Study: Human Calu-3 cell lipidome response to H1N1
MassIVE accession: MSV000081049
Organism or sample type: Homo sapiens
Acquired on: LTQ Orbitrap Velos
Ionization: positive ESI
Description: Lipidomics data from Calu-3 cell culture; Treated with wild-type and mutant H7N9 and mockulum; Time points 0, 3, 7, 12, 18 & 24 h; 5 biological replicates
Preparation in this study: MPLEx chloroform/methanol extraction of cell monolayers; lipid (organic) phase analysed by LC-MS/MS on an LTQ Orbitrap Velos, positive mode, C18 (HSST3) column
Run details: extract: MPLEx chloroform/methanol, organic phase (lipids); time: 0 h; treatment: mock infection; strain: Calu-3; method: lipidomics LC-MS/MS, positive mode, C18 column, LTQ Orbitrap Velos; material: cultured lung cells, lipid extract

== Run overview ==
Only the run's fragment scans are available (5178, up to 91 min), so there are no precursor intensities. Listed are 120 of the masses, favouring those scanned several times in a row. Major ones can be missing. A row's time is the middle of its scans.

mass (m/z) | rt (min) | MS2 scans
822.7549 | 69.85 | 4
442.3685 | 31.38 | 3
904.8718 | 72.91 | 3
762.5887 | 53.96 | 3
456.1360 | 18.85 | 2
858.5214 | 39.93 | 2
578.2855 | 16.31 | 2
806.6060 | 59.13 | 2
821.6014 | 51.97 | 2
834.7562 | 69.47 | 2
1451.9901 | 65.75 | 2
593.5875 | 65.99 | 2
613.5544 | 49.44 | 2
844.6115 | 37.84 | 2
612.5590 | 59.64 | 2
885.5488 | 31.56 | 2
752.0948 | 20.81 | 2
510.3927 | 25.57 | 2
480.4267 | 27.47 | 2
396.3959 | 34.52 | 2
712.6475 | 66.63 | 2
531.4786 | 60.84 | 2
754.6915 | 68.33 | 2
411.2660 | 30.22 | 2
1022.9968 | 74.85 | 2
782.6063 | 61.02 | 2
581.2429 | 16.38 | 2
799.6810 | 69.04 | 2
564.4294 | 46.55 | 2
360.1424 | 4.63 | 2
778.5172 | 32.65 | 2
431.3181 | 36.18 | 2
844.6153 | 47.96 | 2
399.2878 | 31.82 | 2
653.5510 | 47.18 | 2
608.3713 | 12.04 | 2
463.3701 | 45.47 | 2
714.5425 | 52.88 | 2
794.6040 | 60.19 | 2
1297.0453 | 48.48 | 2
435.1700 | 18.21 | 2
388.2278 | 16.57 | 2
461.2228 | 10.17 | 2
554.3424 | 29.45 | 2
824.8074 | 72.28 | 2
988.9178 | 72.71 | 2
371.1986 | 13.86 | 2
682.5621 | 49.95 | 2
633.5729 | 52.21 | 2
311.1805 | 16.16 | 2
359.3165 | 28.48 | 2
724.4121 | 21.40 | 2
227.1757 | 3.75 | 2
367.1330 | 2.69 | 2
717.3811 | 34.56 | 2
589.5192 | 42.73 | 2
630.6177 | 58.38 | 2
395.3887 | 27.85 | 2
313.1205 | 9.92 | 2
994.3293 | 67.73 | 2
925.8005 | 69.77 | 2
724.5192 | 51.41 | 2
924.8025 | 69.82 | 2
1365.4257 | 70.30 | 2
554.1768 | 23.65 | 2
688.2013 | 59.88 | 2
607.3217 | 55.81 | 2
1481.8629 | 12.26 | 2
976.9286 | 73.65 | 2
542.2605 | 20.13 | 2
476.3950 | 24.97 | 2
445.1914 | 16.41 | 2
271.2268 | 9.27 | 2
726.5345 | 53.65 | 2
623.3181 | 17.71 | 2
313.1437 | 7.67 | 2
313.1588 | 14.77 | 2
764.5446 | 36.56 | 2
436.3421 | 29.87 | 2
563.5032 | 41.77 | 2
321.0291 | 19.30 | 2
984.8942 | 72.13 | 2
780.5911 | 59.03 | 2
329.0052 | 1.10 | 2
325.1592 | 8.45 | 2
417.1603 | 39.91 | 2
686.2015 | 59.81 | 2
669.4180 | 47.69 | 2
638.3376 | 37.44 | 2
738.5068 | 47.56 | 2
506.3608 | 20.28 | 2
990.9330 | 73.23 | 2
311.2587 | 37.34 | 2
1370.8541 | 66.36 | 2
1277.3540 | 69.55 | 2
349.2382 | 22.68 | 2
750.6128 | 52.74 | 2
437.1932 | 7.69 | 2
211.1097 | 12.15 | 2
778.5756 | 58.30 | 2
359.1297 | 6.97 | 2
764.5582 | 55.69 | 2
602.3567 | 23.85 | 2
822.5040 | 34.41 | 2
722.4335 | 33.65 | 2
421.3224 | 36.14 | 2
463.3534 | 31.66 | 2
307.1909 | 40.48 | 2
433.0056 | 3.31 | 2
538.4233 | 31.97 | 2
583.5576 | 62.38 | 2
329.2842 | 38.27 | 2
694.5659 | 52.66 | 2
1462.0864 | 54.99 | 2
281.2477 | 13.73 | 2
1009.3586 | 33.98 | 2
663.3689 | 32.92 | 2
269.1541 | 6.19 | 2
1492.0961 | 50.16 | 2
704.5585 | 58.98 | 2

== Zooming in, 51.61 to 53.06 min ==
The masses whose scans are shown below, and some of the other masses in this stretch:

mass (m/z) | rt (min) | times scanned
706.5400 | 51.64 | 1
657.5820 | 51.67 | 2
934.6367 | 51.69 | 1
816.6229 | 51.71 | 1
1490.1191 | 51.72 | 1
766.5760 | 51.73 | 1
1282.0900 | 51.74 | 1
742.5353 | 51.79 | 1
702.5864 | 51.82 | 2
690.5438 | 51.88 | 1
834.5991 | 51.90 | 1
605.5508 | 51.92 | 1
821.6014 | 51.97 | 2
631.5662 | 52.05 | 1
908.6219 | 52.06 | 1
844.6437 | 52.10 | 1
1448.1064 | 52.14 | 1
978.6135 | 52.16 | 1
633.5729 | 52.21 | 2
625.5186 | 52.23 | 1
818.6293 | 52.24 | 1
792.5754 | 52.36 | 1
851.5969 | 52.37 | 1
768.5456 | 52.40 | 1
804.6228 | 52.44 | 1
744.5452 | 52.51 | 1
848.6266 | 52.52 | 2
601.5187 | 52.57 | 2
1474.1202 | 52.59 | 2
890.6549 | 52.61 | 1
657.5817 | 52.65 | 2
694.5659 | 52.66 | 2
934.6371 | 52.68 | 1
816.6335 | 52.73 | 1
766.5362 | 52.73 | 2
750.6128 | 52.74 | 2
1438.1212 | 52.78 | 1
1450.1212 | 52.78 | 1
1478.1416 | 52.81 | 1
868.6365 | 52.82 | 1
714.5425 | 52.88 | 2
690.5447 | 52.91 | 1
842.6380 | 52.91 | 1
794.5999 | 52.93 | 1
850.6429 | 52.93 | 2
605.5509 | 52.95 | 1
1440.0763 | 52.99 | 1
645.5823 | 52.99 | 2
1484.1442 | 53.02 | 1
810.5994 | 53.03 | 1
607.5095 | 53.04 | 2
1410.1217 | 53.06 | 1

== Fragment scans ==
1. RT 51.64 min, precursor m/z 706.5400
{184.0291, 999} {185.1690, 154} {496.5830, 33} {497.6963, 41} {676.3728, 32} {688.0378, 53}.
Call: Ion formula probably C38H77NO8P+.
Fragment ions:
- 184.0291 C8H9O3P+•

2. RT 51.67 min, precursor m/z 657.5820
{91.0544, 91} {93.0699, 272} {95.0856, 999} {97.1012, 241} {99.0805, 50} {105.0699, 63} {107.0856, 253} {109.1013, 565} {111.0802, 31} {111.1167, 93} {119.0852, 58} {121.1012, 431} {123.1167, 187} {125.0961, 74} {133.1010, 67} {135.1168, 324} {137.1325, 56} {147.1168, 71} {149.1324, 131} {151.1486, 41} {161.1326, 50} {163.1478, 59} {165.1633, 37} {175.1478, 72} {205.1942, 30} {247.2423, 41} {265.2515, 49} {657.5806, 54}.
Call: Ion C43H77O4+, likely [M+H-H2O]+ of C43H78O5; structure open.
Fragment ions:
- 91.0544 C7H7+
- 93.0699 C7H9+
- 95.0856 C7H11+
- 97.1012 C7H13+
- 99.0805 C6H11O+
- 105.0699 C8H9+
- 107.0856 C8H11+
- 109.1013 C8H13+
- 111.1167 C8H15+
- 119.0852 C9H11+
- 121.1012 C9H13+
- 123.1167 C9H15+
- 125.0961 C8H13O+
- 133.1010 C10H13+
- 135.1168 C10H15+
- 137.1325 C10H17+
- 147.1168 C11H15+
- 149.1324 C11H17+
- 151.1486 C11H19+
- 161.1326 C12H17+
- 163.1478 C12H19+
- 175.1478 C13H19+
- 247.2423 C18H31+
- 265.2515 C18H33O+
- 657.5806 C43H77O4+ (precursor)

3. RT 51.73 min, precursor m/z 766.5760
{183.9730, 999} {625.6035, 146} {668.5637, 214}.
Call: Ion formula probably C44H81NO7P+. A better scan would help confirm this. Some main peaks are unassigned, so the spectrum may be mixed.

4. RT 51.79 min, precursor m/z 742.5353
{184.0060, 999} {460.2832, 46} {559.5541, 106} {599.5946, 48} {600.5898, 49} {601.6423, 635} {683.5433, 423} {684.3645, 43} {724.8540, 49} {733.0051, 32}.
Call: Ion formula probably C39H78NNaO8P+. Another ion of the same compound would help confirm this.

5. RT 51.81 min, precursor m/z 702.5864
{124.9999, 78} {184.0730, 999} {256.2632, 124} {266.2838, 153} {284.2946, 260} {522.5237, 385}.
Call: [M+H]+ of HexCer 34:0;O2, C40H79NO8; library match, given at the level the spectrum supports.
Fragment ions:
- 256.2632 C16H34NO+
- 266.2838 C18H36N+
- 284.2946 C18H38NO+
- 522.5237 C34H68NO2+ (loss of C6H12O6)

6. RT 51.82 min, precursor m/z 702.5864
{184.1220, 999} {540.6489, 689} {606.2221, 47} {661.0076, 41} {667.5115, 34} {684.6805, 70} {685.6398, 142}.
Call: Composition C40H80NO8+; not identified further. A better scan would help confirm this. Some main peaks are unassigned, so the spectrum may be mixed.

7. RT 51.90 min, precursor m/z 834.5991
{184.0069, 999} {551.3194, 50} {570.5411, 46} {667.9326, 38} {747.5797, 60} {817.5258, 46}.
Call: Ion formula probably C48H85NO8P+. A better scan would help confirm this.

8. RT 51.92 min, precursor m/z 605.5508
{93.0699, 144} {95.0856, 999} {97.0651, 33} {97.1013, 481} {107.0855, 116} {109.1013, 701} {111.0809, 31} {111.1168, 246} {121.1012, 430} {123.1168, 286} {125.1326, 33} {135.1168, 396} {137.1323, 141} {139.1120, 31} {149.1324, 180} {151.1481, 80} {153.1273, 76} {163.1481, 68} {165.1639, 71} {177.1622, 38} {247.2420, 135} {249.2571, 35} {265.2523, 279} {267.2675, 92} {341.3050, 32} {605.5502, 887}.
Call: Ion C39H73O4+, likely [M+H-H2O]+ of C39H74O5; structure open.
Fragment ions:
- 93.0699 C7H9+
- 95.0856 C7H11+
- 97.1013 C7H13+
- 107.0855 C8H11+
- 109.1013 C8H13+
- 111.1168 C8H15+
- 121.1012 C9H13+
- 123.1168 C9H15+
- 135.1168 C10H15+
- 137.1323 C10H17+
- 149.1324 C11H17+
- 151.1481 C11H19+
- 153.1273 C10H17O+
- 163.1481 C12H19+
- 165.1639 C12H21+
- 247.2420 C18H31+
- 265.2523 C18H33O+
- 267.2675 C18H35O+
- 605.5502 C39H73O4+ (precursor)

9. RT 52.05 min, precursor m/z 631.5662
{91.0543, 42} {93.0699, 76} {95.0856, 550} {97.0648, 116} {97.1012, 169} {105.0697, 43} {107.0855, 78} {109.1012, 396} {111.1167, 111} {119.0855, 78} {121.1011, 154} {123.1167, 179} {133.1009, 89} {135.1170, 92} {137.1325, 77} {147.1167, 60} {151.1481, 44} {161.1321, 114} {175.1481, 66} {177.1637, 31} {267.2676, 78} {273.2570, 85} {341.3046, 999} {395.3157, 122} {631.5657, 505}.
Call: Ion C41H75O4+, likely [M+H-H2O]+ of C41H76O5; structure open.
Fragment ions:
- 91.0543 C7H7+
- 93.0699 C7H9+
- 95.0856 C7H11+
- 97.0648 C6H9O+
- 97.1012 C7H13+
- 105.0697 C8H9+
- 107.0855 C8H11+
- 109.1012 C8H13+
- 111.1167 C8H15+
- 119.0855 C9H11+
- 121.1011 C9H13+
- 123.1167 C9H15+
- 133.1009 C10H13+
- 135.1170 C10H15+
- 137.1325 C10H17+
- 147.1167 C11H15+
- 151.1481 C11H19+
- 161.1321 C12H17+
- 175.1481 C13H19+
- 267.2676 C18H35O+
- 273.2570 C20H33+
- 341.3046 C21H41O3+
- 395.3157 C24H43O4+
- 631.5657 C41H75O4+ (precursor)

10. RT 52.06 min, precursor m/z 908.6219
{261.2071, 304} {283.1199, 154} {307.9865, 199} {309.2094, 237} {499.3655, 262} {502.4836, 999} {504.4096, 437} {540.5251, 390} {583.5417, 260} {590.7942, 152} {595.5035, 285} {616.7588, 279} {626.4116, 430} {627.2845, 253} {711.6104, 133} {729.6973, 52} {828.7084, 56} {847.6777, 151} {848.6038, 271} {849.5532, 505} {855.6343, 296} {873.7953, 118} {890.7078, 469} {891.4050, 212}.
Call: Ion formula probably C47H91NO13P+. Another ion of the same compound would help confirm this.

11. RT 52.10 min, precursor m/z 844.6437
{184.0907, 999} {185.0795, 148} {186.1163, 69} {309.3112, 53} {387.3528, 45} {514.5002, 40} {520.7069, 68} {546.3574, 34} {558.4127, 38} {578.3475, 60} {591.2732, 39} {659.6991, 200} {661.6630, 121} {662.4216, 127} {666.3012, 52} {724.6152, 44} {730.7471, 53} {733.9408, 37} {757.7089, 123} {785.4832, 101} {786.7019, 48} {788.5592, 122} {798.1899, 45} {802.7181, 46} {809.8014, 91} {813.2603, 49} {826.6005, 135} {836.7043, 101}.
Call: Ion formula probably C47H91NO9P+. A better scan would help confirm this. Some main peaks are unassigned, so the spectrum may be mixed.

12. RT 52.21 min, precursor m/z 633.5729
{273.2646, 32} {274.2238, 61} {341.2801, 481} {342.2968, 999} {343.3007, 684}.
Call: Ion formula probably C41H75O4+. What was isolated is the M+2 isotope of that ion.

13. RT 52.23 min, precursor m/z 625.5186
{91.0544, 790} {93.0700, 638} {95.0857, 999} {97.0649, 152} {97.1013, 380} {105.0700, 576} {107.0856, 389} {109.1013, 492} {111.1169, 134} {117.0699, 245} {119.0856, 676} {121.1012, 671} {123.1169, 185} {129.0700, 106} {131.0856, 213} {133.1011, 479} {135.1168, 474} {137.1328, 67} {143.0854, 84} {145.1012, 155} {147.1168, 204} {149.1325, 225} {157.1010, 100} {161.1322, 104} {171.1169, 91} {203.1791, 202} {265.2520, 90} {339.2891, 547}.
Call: Ion C41H69O4+, likely [M+H-H2O]+ of C41H70O5; structure open.
Fragment ions:
- 91.0544 C7H7+
- 93.0700 C7H9+
- 95.0857 C7H11+
- 97.0649 C6H9O+
- 97.1013 C7H13+
- 105.0700 C8H9+
- 107.0856 C8H11+
- 109.1013 C8H13+
- 111.1169 C8H15+
- 117.0699 C9H9+
- 119.0856 C9H11+
- 121.1012 C9H13+
- 123.1169 C9H15+
- 129.0700 C10H9+
- 131.0856 C10H11+
- 133.1011 C10H13+
- 135.1168 C10H15+
- 137.1328 C10H17+
- 143.0854 C11H11+
- 145.1012 C11H13+
- 147.1168 C11H15+
- 149.1325 C11H17+
- 157.1010 C12H13+
- 161.1322 C12H17+
- 171.1169 C13H15+
- 203.1791 C15H23+
- 265.2520 C18H33O+
- 339.2891 C21H39O3+

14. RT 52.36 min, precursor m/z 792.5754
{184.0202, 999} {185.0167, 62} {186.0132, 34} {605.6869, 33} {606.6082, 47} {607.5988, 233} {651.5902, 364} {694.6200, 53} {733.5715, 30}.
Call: Ion formula probably C42H83NO10P+.

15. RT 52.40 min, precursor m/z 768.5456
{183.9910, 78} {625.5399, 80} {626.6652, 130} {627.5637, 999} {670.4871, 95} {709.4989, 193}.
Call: Ion formula probably C43H77NO8P+. What was isolated is the M+2 isotope of that ion.

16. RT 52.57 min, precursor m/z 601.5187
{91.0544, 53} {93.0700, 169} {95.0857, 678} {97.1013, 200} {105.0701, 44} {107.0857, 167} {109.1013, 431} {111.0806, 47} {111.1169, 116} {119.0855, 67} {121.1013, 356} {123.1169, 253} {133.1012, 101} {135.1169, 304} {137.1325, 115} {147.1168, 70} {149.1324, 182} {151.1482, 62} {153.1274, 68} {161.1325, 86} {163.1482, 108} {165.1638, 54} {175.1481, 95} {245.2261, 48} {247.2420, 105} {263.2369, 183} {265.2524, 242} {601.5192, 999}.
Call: Ion C39H69O4+, likely [M+H-H2O]+ of C39H70O5; structure open.
Fragment ions:
- 91.0544 C7H7+
- 93.0700 C7H9+
- 95.0857 C7H11+
- 97.1013 C7H13+
- 105.0701 C8H9+
- 107.0857 C8H11+
- 109.1013 C8H13+
- 111.0806 C7H11O+
- 111.1169 C8H15+
- 119.0855 C9H11+
- 121.1013 C9H13+
- 123.1169 C9H15+
- 133.1012 C10H13+
- 135.1169 C10H15+
- 137.1325 C10H17+
- 147.1168 C11H15+
- 149.1324 C11H17+
- 151.1482 C11H19+
- 153.1274 C10H17O+
- 161.1325 C12H17+
- 163.1482 C12H19+
- 165.1638 C12H21+
- 175.1481 C13H19+
- 245.2261 C18H29+
- 247.2420 C18H31+
- 263.2369 C18H31O+
- 265.2524 C18H33O+
- 601.5192 C39H69O4+ (precursor)

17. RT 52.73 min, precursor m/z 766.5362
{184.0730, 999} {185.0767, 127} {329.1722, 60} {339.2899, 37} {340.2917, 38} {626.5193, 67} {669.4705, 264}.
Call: Ion formula probably C43H77NO8P+.
Fragment ions:
- 184.0730 C5H15NO4P+
- 329.1722 C13H30O7P+

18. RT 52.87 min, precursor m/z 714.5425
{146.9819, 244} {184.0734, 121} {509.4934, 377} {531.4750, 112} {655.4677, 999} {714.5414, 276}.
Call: Probably PC O-30:0, C38H78NO7P, as [M+Na]+.
Fragment ions:
- 146.9819 C2H5NaO4P+
- 509.4934 C33H65O3+
- 655.4677 C35H69NaO7P+ (loss of C3H9N)
- 714.5414 C38H78NNaO7P+ (precursor)

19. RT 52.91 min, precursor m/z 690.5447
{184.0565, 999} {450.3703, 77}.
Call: Ion formula probably C38H77NO7P+. A better scan would help confirm this.

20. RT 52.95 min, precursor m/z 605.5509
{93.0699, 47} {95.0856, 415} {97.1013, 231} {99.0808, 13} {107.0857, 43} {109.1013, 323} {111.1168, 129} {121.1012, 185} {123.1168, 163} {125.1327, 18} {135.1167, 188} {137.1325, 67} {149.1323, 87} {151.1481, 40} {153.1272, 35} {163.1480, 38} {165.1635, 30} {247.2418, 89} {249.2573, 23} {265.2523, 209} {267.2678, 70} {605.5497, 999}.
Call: Ion C39H73O4+, likely [M+H-H2O]+ of C39H74O5; structure open.
Fragment ions:
- 93.0699 C7H9+
- 95.0856 C7H11+
- 97.1013 C7H13+
- 107.0857 C8H11+
- 109.1013 C8H13+
- 111.1168 C8H15+
- 121.1012 C9H13+
- 123.1168 C9H15+
- 125.1327 C9H17+
- 135.1167 C10H15+
- 137.1325 C10H17+
- 149.1323 C11H17+
- 151.1481 C11H19+
- 153.1272 C10H17O+
- 163.1480 C12H19+
- 165.1635 C12H21+
- 247.2418 C18H31+
- 249.2573 C18H33+
- 265.2523 C18H33O+
- 267.2678 C18H35O+
- 605.5497 C39H73O4+ (precursor)

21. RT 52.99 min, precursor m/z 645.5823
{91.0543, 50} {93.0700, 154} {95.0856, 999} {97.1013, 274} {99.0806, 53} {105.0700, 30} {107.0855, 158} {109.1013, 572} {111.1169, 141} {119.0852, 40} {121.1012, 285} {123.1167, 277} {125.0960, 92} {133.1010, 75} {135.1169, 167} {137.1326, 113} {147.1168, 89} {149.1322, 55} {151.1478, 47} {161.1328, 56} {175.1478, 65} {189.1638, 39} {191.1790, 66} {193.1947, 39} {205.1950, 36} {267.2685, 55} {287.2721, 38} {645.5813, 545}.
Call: Ion C42H77O4+, likely [M+H-H2O]+ of C42H78O5; structure open.
Fragment ions:
- 91.0543 C7H7+
- 93.0700 C7H9+
- 95.0856 C7H11+
- 97.1013 C7H13+
- 99.0806 C6H11O+
- 107.0855 C8H11+
- 109.1013 C8H13+
- 111.1169 C8H15+
- 119.0852 C9H11+
- 121.1012 C9H13+
- 123.1167 C9H15+
- 125.0960 C8H13O+
- 133.1010 C10H13+
- 135.1169 C10H15+
- 137.1326 C10H17+
- 147.1168 C11H15+
- 149.1322 C11H17+
- 151.1478 C11H19+
- 161.1328 C12H17+
- 175.1478 C13H19+
- 191.1790 C14H23+
- 267.2685 C18H35O+
- 645.5813 C42H77O4+ (precursor)

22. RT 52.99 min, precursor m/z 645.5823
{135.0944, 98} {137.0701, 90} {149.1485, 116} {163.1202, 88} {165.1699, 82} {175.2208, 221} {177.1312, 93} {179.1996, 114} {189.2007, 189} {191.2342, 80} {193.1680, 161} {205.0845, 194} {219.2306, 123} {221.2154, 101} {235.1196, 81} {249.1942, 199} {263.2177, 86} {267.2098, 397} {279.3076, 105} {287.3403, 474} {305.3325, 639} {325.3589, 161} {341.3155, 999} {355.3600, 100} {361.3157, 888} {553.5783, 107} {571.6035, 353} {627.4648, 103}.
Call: Composition C42H77O4+; not identified further. A better scan would help confirm this.

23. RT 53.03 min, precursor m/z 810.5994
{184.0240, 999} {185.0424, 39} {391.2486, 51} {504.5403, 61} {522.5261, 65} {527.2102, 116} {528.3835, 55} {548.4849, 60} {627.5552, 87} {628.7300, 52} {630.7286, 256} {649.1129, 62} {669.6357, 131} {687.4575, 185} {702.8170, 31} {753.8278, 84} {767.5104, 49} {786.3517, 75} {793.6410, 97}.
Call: Tentatively the lipid PC 38:4 (C46H84NO8P, [M+H]+). A better scan would help confirm this.
Fragment ions:
- 184.0240 C7H6NO5+
- 391.2486 C23H35O5+
- 522.5261 C34H68NO2+
- 528.3835 C29H55NO5P+

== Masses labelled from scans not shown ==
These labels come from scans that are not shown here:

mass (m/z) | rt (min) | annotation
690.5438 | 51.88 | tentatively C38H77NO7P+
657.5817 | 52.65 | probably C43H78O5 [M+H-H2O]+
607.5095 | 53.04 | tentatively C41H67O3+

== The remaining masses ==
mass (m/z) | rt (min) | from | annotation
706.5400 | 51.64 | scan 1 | tentatively C38H77NO8P+
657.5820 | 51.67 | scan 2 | probably C43H78O5 [M+H-H2O]+
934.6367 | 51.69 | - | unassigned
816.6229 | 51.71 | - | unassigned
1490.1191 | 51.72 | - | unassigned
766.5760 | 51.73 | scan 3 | tentatively C44H81NO7P+ (the spectrum may be mixed)
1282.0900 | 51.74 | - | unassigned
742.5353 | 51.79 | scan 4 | tentatively C39H78NNaO8P+
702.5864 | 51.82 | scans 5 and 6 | putatively HexCer 34:0;O2, C40H79NO8 [M+H]+
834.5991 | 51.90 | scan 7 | tentatively C48H85NO8P+
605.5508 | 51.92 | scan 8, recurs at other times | probably C39H74O5 [M+H-H2O]+ (perhaps background, or a peak's tail)
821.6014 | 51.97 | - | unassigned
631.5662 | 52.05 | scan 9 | probably C41H76O5 [M+H-H2O]+
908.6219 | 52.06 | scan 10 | tentatively C47H91NO13P+
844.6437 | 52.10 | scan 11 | tentatively C47H91NO9P+ (the spectrum may be mixed)
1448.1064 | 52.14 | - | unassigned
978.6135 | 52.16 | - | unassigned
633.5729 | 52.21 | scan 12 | perhaps an isotope peak of C41H75O4+
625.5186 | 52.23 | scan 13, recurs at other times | probably C41H70O5 [M+H-H2O]+ (perhaps background, or a peak's tail)
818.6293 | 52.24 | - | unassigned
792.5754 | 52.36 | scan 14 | tentatively C42H83NO10P+
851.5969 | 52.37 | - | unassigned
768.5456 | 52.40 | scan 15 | perhaps an isotope peak of C43H77NO8P+
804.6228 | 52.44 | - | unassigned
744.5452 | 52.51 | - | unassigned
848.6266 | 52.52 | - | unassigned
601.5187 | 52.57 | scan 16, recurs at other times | probably C39H70O5 [M+H-H2O]+ (perhaps background, or a peak's tail)
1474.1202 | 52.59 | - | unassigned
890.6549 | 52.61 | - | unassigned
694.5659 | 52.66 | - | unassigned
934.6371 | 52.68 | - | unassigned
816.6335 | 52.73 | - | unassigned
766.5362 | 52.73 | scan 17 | tentatively C43H77NO8P+
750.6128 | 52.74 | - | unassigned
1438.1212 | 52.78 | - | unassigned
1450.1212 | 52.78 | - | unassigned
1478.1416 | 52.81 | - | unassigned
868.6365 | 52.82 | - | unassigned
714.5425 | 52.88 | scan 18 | likely PC O-30:0, C38H78NO7P [M+Na]+
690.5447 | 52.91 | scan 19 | tentatively C38H77NO7P+
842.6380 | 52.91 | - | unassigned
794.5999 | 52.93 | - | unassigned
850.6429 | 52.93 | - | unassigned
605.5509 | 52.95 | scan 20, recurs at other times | probably C39H74O5 [M+H-H2O]+ (perhaps background, or a peak's tail)
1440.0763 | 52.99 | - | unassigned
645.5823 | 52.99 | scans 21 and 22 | probably C42H78O5 [M+H-H2O]+
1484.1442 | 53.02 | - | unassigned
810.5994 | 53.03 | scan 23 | tentatively PC 38:4, C46H84NO8P [M+H]+
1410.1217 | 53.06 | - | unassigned